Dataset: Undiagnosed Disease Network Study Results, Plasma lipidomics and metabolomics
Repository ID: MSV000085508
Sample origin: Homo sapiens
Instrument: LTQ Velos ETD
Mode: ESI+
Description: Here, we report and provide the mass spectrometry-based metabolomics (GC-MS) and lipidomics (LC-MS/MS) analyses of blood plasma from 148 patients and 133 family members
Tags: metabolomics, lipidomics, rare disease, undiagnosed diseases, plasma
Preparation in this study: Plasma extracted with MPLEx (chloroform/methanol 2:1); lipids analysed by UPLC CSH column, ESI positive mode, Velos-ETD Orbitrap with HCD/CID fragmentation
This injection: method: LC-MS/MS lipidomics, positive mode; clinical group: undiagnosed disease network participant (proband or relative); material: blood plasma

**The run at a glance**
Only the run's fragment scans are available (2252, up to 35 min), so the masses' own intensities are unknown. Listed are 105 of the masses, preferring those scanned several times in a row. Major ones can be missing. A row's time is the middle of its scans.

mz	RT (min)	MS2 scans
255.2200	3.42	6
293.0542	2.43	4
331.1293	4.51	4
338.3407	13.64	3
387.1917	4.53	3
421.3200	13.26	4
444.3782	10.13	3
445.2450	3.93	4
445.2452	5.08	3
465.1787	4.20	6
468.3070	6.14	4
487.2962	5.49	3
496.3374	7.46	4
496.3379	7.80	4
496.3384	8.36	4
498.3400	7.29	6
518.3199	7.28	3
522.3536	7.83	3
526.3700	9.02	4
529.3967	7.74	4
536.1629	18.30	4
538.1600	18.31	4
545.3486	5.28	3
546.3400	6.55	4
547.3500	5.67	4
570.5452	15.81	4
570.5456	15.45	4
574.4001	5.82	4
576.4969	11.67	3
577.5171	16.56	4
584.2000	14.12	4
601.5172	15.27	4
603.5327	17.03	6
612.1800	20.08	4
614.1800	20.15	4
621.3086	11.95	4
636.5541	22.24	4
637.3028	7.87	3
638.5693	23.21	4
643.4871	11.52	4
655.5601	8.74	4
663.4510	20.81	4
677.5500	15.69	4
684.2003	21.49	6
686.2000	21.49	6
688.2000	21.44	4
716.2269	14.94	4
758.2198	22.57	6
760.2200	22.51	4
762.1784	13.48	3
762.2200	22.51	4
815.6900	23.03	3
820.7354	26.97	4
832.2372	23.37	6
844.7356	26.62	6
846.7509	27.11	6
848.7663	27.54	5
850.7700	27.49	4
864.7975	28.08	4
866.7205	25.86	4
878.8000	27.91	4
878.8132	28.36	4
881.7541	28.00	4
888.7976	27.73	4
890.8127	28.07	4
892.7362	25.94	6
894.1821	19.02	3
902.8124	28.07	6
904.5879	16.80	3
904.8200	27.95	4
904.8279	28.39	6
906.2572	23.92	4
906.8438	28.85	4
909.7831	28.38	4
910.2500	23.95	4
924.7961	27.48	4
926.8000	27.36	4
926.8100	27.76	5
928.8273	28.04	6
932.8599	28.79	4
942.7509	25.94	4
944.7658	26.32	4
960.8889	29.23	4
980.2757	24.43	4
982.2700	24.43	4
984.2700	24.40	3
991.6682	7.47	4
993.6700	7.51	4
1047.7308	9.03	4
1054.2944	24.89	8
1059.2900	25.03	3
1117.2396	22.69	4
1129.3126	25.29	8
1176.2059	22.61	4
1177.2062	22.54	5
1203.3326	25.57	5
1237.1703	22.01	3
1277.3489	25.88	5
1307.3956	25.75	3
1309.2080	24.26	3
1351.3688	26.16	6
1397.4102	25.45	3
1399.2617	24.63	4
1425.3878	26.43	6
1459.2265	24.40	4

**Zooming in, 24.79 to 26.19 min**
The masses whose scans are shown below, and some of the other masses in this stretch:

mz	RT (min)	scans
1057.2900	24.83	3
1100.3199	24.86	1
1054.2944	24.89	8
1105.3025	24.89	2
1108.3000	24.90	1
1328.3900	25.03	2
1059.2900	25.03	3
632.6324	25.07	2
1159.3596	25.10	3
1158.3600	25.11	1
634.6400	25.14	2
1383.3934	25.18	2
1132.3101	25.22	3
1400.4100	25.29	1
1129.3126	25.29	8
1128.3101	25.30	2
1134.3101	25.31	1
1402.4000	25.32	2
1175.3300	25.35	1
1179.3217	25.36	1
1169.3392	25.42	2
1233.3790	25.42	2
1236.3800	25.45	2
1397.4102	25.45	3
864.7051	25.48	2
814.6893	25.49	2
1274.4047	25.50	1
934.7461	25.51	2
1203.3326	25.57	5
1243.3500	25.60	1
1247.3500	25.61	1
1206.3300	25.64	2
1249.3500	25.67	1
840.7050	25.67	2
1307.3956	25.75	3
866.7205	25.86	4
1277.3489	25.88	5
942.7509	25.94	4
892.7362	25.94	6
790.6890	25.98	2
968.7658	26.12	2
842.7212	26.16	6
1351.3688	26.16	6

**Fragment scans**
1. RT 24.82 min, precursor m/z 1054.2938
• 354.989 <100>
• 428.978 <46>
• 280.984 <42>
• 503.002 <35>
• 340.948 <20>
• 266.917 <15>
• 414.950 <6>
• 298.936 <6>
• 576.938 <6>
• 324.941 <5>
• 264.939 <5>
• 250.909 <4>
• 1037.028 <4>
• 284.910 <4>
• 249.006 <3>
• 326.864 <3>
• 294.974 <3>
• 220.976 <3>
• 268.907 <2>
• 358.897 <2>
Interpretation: Reads as siloxane background ion. This scan alone may not settle the call.

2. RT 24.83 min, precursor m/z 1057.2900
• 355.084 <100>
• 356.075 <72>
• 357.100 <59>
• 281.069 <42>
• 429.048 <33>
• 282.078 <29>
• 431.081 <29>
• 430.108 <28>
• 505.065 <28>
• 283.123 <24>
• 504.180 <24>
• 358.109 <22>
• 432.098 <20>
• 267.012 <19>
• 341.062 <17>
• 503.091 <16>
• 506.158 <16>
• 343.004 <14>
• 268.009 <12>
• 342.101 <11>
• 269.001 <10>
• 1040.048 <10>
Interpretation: Reads as siloxane background ion. This scan alone may not settle the call.

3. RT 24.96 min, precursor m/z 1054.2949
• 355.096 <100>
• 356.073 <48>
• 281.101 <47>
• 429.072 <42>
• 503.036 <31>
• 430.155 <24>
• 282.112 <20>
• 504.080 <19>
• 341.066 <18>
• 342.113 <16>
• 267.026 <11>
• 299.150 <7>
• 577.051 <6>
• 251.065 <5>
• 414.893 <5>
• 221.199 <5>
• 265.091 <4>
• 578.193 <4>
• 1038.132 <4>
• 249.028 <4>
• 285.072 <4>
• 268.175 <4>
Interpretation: Reads as siloxane background ion. This scan alone may not settle the call.

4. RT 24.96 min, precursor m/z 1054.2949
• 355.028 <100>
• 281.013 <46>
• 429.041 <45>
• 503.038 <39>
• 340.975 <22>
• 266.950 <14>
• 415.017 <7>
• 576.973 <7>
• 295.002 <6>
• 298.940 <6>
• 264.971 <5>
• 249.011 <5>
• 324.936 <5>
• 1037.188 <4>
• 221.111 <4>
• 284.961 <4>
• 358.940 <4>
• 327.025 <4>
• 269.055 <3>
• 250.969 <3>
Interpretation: Reads as siloxane background ion. This scan alone may not settle the call.

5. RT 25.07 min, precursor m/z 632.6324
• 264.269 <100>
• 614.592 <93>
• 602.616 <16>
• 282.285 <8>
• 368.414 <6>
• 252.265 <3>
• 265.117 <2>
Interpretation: Cer 18:1;O2/24:0, C42H83NO3, [M+H-H2O]+; ceramide by its class-specific fragments.

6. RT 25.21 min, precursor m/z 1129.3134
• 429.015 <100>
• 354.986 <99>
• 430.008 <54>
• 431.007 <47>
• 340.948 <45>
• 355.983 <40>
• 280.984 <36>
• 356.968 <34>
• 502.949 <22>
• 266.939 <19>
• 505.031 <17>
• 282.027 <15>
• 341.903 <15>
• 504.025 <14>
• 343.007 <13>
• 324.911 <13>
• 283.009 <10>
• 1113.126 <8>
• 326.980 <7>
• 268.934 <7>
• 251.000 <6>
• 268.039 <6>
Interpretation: Reads as siloxane background ion. This scan alone may not settle the call.

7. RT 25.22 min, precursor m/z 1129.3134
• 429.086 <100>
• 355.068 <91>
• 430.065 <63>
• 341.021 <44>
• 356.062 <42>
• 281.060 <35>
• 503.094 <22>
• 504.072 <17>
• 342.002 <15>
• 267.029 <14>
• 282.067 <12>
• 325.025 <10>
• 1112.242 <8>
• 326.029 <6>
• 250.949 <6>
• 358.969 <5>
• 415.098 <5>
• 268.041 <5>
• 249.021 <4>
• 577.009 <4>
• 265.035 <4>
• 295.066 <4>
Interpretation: Reads as siloxane background ion. This scan alone may not settle the call.

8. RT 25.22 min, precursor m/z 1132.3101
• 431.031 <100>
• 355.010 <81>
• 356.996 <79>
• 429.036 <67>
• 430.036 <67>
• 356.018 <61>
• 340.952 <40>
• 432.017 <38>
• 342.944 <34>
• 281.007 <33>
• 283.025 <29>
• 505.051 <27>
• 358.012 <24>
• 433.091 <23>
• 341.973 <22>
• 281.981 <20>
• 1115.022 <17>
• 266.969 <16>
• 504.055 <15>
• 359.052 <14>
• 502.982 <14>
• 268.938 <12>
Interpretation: Reads as siloxane background ion. This scan alone may not settle the call.

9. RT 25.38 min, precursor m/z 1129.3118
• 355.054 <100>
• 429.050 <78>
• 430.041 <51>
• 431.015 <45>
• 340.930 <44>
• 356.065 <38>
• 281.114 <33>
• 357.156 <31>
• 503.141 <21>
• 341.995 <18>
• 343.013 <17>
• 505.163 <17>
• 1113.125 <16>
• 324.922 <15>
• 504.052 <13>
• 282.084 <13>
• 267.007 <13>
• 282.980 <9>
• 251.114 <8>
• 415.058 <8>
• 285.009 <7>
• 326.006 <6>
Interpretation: Reads as siloxane background ion. This scan alone may not settle the call.

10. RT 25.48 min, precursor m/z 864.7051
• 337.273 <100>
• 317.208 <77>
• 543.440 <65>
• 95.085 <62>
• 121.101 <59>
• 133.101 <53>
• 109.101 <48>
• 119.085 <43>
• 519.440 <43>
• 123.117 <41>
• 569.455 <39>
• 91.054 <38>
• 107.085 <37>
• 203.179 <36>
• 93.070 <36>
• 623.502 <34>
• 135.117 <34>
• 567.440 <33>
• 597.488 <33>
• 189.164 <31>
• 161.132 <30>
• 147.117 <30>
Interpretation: [M+NH4]+ of TG 52:8, C55H90O6 (rule-based lipid annotation).
Assigned peaks:
- 623.502: C41H67O4+
- 597.488: C39H65O4+
- 569.455: C37H61O4+
- 567.440: C37H59O4+
- 543.440: C35H59O4+
- 519.440: C33H59O4+
- 337.273: C21H37O3+
- 203.179: C15H23+
- 189.164: C14H21+
- 161.132: C12H17+
- 147.117: C11H15+
- 135.117: C10H15+
- 133.101: C10H13+
- 123.117: C9H15+
- 121.101: C9H13+
- 119.085: C9H11+
- 109.101: C8H13+
- 107.085: C8H11+
- 95.085: C7H11+
- 93.070: C7H9+
- 91.054: C7H7+

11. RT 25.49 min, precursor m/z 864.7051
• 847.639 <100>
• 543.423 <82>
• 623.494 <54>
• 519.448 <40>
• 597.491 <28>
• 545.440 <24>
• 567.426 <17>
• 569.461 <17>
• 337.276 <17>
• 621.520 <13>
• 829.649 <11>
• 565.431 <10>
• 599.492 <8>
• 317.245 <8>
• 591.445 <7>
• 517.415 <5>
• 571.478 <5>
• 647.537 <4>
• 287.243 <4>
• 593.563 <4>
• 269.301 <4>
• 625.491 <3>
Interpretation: Best ion formula, uncertain: C55H94NO6+.

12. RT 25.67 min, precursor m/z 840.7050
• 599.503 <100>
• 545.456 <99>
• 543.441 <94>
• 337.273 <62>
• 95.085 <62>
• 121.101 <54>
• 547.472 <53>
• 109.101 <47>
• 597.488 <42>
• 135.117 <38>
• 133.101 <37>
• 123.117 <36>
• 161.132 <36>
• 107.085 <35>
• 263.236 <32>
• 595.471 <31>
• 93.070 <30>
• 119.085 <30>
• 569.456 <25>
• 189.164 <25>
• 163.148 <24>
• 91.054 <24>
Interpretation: Level 3: TG 50:6 | C53H90O6 | [M+NH4]+. Only the total of carbons and double bonds is known.
Assigned peaks:
- 599.503: C39H67O4+
- 597.488: C39H65O4+
- 595.471: C39H63O4+
- 569.456: C37H61O4+
- 547.472: C35H63O4+
- 545.456: C35H61O4+
- 543.441: C35H59O4+
- 337.273: C21H37O3+
- 263.236: C18H31O+
- 189.164: C14H21+
- 163.148: C12H19+
- 161.132: C12H17+
- 135.117: C10H15+
- 133.101: C10H13+
- 123.117: C9H15+
- 121.101: C9H13+
- 119.085: C9H11+
- 109.101: C8H13+
- 107.085: C8H11+
- 95.085: C7H11+
- 93.070: C7H9+
- 91.054: C7H7+

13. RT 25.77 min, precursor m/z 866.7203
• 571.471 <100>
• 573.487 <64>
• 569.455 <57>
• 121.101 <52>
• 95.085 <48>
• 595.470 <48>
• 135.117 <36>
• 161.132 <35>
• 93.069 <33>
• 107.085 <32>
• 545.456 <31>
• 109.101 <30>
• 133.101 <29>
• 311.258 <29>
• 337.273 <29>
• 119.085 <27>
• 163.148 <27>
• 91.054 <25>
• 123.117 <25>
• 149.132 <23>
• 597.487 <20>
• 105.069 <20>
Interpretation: Lipid: TG 52:7 (C55H92O6, [M+NH4]+).
Assigned peaks:
- 597.487: C39H65O4+
- 595.470: C39H63O4+
- 573.487: C37H65O4+
- 571.471: C37H63O4+
- 569.455: C37H61O4+
- 545.456: C35H61O4+
- 337.273: C21H37O3+
- 311.258: C19H35O3+
- 163.148: C12H19+
- 161.132: C12H17+
- 149.132: C11H17+
- 135.117: C10H15+
- 133.101: C10H13+
- 123.117: C9H15+
- 121.101: C9H13+
- 119.085: C9H11+
- 109.101: C8H13+
- 107.085: C8H11+
- 105.069: C8H9+
- 95.085: C7H11+
- 93.069: C7H9+
- 91.054: C7H7+

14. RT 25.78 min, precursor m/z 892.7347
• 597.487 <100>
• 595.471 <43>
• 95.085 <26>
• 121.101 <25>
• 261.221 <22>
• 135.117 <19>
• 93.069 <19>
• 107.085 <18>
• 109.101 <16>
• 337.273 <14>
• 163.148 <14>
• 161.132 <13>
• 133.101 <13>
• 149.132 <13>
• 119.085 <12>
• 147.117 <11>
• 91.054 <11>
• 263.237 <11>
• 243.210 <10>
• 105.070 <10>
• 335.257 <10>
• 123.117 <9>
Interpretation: Level 3: TG 54:8 | C57H94O6 | [M+NH4]+.
Assigned peaks:
- 597.487: C39H65O4+
- 595.471: C39H63O4+
- 337.273: C21H37O3+
- 335.257: C21H35O3+
- 263.237: C18H31O+
- 261.221: C18H29O+
- 243.210: C18H27+
- 163.148: C12H19+
- 161.132: C12H17+
- 149.132: C11H17+
- 147.117: C11H15+
- 135.117: C10H15+
- 133.101: C10H13+
- 123.117: C9H15+
- 121.101: C9H13+
- 119.085: C9H11+
- 109.101: C8H13+
- 107.085: C8H11+
- 105.070: C8H9+
- 95.085: C7H11+
- 93.069: C7H9+
- 91.054: C7H7+

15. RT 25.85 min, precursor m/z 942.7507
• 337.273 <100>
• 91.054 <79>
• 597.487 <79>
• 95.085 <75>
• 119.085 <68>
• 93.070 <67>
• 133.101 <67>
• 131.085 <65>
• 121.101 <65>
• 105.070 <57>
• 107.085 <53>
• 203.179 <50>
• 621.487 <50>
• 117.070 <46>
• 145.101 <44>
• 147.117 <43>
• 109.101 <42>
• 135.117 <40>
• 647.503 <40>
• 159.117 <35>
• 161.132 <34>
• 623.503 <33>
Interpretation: triacylglycerol; TG 58:11; C61H96O6; [M+NH4]+. Sum composition; the individual chains are not resolved.
Assigned peaks:
- 647.503: C43H67O4+
- 623.503: C41H67O4+
- 621.487: C41H65O4+
- 597.487: C39H65O4+
- 337.273: C21H37O3+
- 203.179: C15H23+
- 161.132: C12H17+
- 159.117: C12H15+
- 147.117: C11H15+
- 145.101: C11H13+
- 135.117: C10H15+
- 133.101: C10H13+
- 131.085: C10H11+
- 121.101: C9H13+
- 119.085: C9H11+
- 117.070: C9H9+
- 109.101: C8H13+
- 107.085: C8H11+
- 105.070: C8H9+
- 95.085: C7H11+
- 93.070: C7H9+
- 91.054: C7H7+

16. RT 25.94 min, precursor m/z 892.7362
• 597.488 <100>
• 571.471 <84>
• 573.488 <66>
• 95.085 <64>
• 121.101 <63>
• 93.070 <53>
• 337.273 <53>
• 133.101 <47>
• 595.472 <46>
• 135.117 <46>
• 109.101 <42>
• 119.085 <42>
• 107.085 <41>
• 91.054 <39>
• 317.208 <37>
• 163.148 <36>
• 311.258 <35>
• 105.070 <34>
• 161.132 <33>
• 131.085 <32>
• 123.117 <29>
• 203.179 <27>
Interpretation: Lipid: TG 54:8 (C57H94O6, [M+NH4]+).
Assigned peaks:
- 597.488: C39H65O4+
- 595.472: C39H63O4+
- 573.488: C37H65O4+
- 571.471: C37H63O4+
- 337.273: C21H37O3+
- 311.258: C19H35O3+
- 203.179: C15H23+
- 163.148: C12H19+
- 161.132: C12H17+
- 135.117: C10H15+
- 133.101: C10H13+
- 131.085: C10H11+
- 123.117: C9H15+
- 121.101: C9H13+
- 119.085: C9H11+
- 109.101: C8H13+
- 107.085: C8H11+
- 105.070: C8H9+
- 95.085: C7H11+
- 93.070: C7H9+
- 91.054: C7H7+

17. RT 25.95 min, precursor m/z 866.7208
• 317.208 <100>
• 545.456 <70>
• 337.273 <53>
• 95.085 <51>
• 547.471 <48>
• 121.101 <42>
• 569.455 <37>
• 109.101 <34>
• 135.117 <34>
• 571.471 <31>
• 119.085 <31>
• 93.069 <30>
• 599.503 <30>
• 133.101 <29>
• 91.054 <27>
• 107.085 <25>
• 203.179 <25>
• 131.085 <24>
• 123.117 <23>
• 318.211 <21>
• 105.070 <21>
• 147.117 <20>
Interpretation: Level 3: TG 52:7 | C55H92O6 | [M+NH4]+. Only the total of carbons and double bonds is known.
Assigned peaks:
- 599.503: C39H67O4+
- 571.471: C37H63O4+
- 569.455: C37H61O4+
- 547.471: C35H63O4+
- 545.456: C35H61O4+
- 337.273: C21H37O3+
- 203.179: C15H23+
- 147.117: C11H15+
- 135.117: C10H15+
- 133.101: C10H13+
- 131.085: C10H11+
- 123.117: C9H15+
- 121.101: C9H13+
- 119.085: C9H11+
- 109.101: C8H13+
- 107.085: C8H11+
- 105.070: C8H9+
- 95.085: C7H11+
- 93.069: C7H9+
- 91.054: C7H7+

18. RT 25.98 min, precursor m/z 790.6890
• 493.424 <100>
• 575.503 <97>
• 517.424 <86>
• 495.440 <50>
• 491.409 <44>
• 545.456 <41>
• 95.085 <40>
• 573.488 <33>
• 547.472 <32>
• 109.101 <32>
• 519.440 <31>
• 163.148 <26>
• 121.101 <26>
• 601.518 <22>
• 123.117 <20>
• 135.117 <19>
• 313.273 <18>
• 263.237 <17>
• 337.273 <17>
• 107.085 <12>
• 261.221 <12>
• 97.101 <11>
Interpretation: triacylglycerol; TG 46:3; C49H88O6; [M+NH4]+. Sum composition; the individual chains are not resolved.
Assigned peaks:
- 601.518: C39H69O4+
- 575.503: C37H67O4+
- 573.488: C37H65O4+
- 547.472: C35H63O4+
- 545.456: C35H61O4+
- 519.440: C33H59O4+
- 517.424: C33H57O4+
- 495.440: C31H59O4+
- 493.424: C31H57O4+
- 491.409: C31H55O4+
- 337.273: C21H37O3+
- 313.273: C19H37O3+
- 263.237: C18H31O+
- 261.221: C18H29O+
- 163.148: C12H19+
- 135.117: C10H15+
- 123.117: C9H15+
- 121.101: C9H13+
- 109.101: C8H13+
- 107.085: C8H11+
- 97.101: C7H13+
- 95.085: C7H11+

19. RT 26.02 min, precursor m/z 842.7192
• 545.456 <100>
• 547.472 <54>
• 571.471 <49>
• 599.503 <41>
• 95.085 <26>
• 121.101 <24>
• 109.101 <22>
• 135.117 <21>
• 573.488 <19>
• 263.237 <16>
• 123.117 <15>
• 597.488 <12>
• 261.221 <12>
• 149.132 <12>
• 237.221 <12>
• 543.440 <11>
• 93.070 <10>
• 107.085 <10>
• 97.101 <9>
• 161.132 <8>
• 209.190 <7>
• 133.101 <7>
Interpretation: Lipid: TG 50:5 (C53H92O6, [M+NH4]+). Sum composition; the individual chains are not resolved.
Assigned peaks:
- 599.503: C39H67O4+
- 597.488: C39H65O4+
- 573.488: C37H65O4+
- 571.471: C37H63O4+
- 547.472: C35H63O4+
- 545.456: C35H61O4+
- 543.440: C35H59O4+
- 263.237: C18H31O+
- 261.221: C18H29O+
- 237.221: C16H29O+
- 209.190: C14H25O+
- 161.132: C12H17+
- 149.132: C11H17+
- 135.117: C10H15+
- 133.101: C10H13+
- 123.117: C9H15+
- 121.101: C9H13+
- 109.101: C8H13+
- 107.085: C8H11+
- 97.101: C7H13+
- 95.085: C7H11+
- 93.070: C7H9+

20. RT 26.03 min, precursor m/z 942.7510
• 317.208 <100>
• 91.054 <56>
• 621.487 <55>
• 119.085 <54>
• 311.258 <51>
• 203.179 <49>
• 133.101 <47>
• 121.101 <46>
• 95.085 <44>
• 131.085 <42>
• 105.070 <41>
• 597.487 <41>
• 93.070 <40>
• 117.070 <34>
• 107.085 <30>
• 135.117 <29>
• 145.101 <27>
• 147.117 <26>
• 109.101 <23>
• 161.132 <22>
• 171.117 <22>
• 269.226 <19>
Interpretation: Lipid: TG 58:11 (C61H96O6, [M+NH4]+). Only the total of carbons and double bonds is known.
Assigned peaks:
- 621.487: C41H65O4+
- 597.487: C39H65O4+
- 311.258: C19H35O3+
- 269.226: C20H29+
- 203.179: C15H23+
- 171.117: C13H15+
- 161.132: C12H17+
- 147.117: C11H15+
- 145.101: C11H13+
- 135.117: C10H15+
- 133.101: C10H13+
- 131.085: C10H11+
- 121.101: C9H13+
- 119.085: C9H11+
- 117.070: C9H9+
- 109.101: C8H13+
- 107.085: C8H11+
- 105.070: C8H9+
- 95.085: C7H11+
- 93.070: C7H9+
- 91.054: C7H7+

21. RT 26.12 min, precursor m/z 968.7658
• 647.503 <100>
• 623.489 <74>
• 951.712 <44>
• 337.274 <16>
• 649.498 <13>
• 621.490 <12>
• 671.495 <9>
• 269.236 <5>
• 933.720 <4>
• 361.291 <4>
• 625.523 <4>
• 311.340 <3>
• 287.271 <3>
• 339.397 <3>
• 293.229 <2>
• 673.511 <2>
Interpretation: Ion formula C63H102NO6+; adduct and structure open. Likely class: Glycerolipids.
Assigned peaks:
- 649.498: C46H65O2+
- 647.503: C43H67O4+
- 623.489: C40H65NO4+•
- 621.490: C44H63NO+•
- 337.274: C24H35N+•

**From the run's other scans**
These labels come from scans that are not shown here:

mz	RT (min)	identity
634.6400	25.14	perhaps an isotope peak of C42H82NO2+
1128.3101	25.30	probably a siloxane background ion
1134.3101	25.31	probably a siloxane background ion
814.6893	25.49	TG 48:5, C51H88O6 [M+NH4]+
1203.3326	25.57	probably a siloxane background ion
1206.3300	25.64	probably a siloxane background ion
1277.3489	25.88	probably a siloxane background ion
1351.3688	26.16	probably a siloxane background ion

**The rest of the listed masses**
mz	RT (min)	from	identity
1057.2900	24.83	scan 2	probably a siloxane background ion
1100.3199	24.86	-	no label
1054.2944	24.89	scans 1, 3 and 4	probably a siloxane background ion
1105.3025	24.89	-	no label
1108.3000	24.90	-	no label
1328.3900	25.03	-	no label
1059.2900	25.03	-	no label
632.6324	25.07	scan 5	Cer 18:1;O2/24:0, C42H83NO3 [M+H-H2O]+
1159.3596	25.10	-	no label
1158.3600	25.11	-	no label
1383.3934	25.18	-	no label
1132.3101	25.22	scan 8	probably a siloxane background ion
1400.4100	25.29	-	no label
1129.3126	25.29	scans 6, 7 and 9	probably a siloxane background ion
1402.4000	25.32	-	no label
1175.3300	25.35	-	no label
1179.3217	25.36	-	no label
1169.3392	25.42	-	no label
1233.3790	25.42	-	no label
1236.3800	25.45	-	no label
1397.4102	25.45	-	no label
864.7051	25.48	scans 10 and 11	TG 52:8, C55H90O6 [M+NH4]+
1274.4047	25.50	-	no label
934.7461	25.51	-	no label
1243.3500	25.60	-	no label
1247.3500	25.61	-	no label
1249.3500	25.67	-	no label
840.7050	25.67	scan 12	TG 50:6, C53H90O6 [M+NH4]+
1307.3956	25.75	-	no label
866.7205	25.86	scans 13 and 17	TG 52:7, C55H92O6 [M+NH4]+
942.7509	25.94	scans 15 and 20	TG 58:11, C61H96O6 [M+NH4]+
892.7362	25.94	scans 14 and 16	TG 54:8, C57H94O6 [M+NH4]+
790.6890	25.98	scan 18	TG 46:3, C49H88O6 [M+NH4]+
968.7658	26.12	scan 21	C63H102NO6+
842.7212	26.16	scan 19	TG 50:5, C53H92O6 [M+NH4]+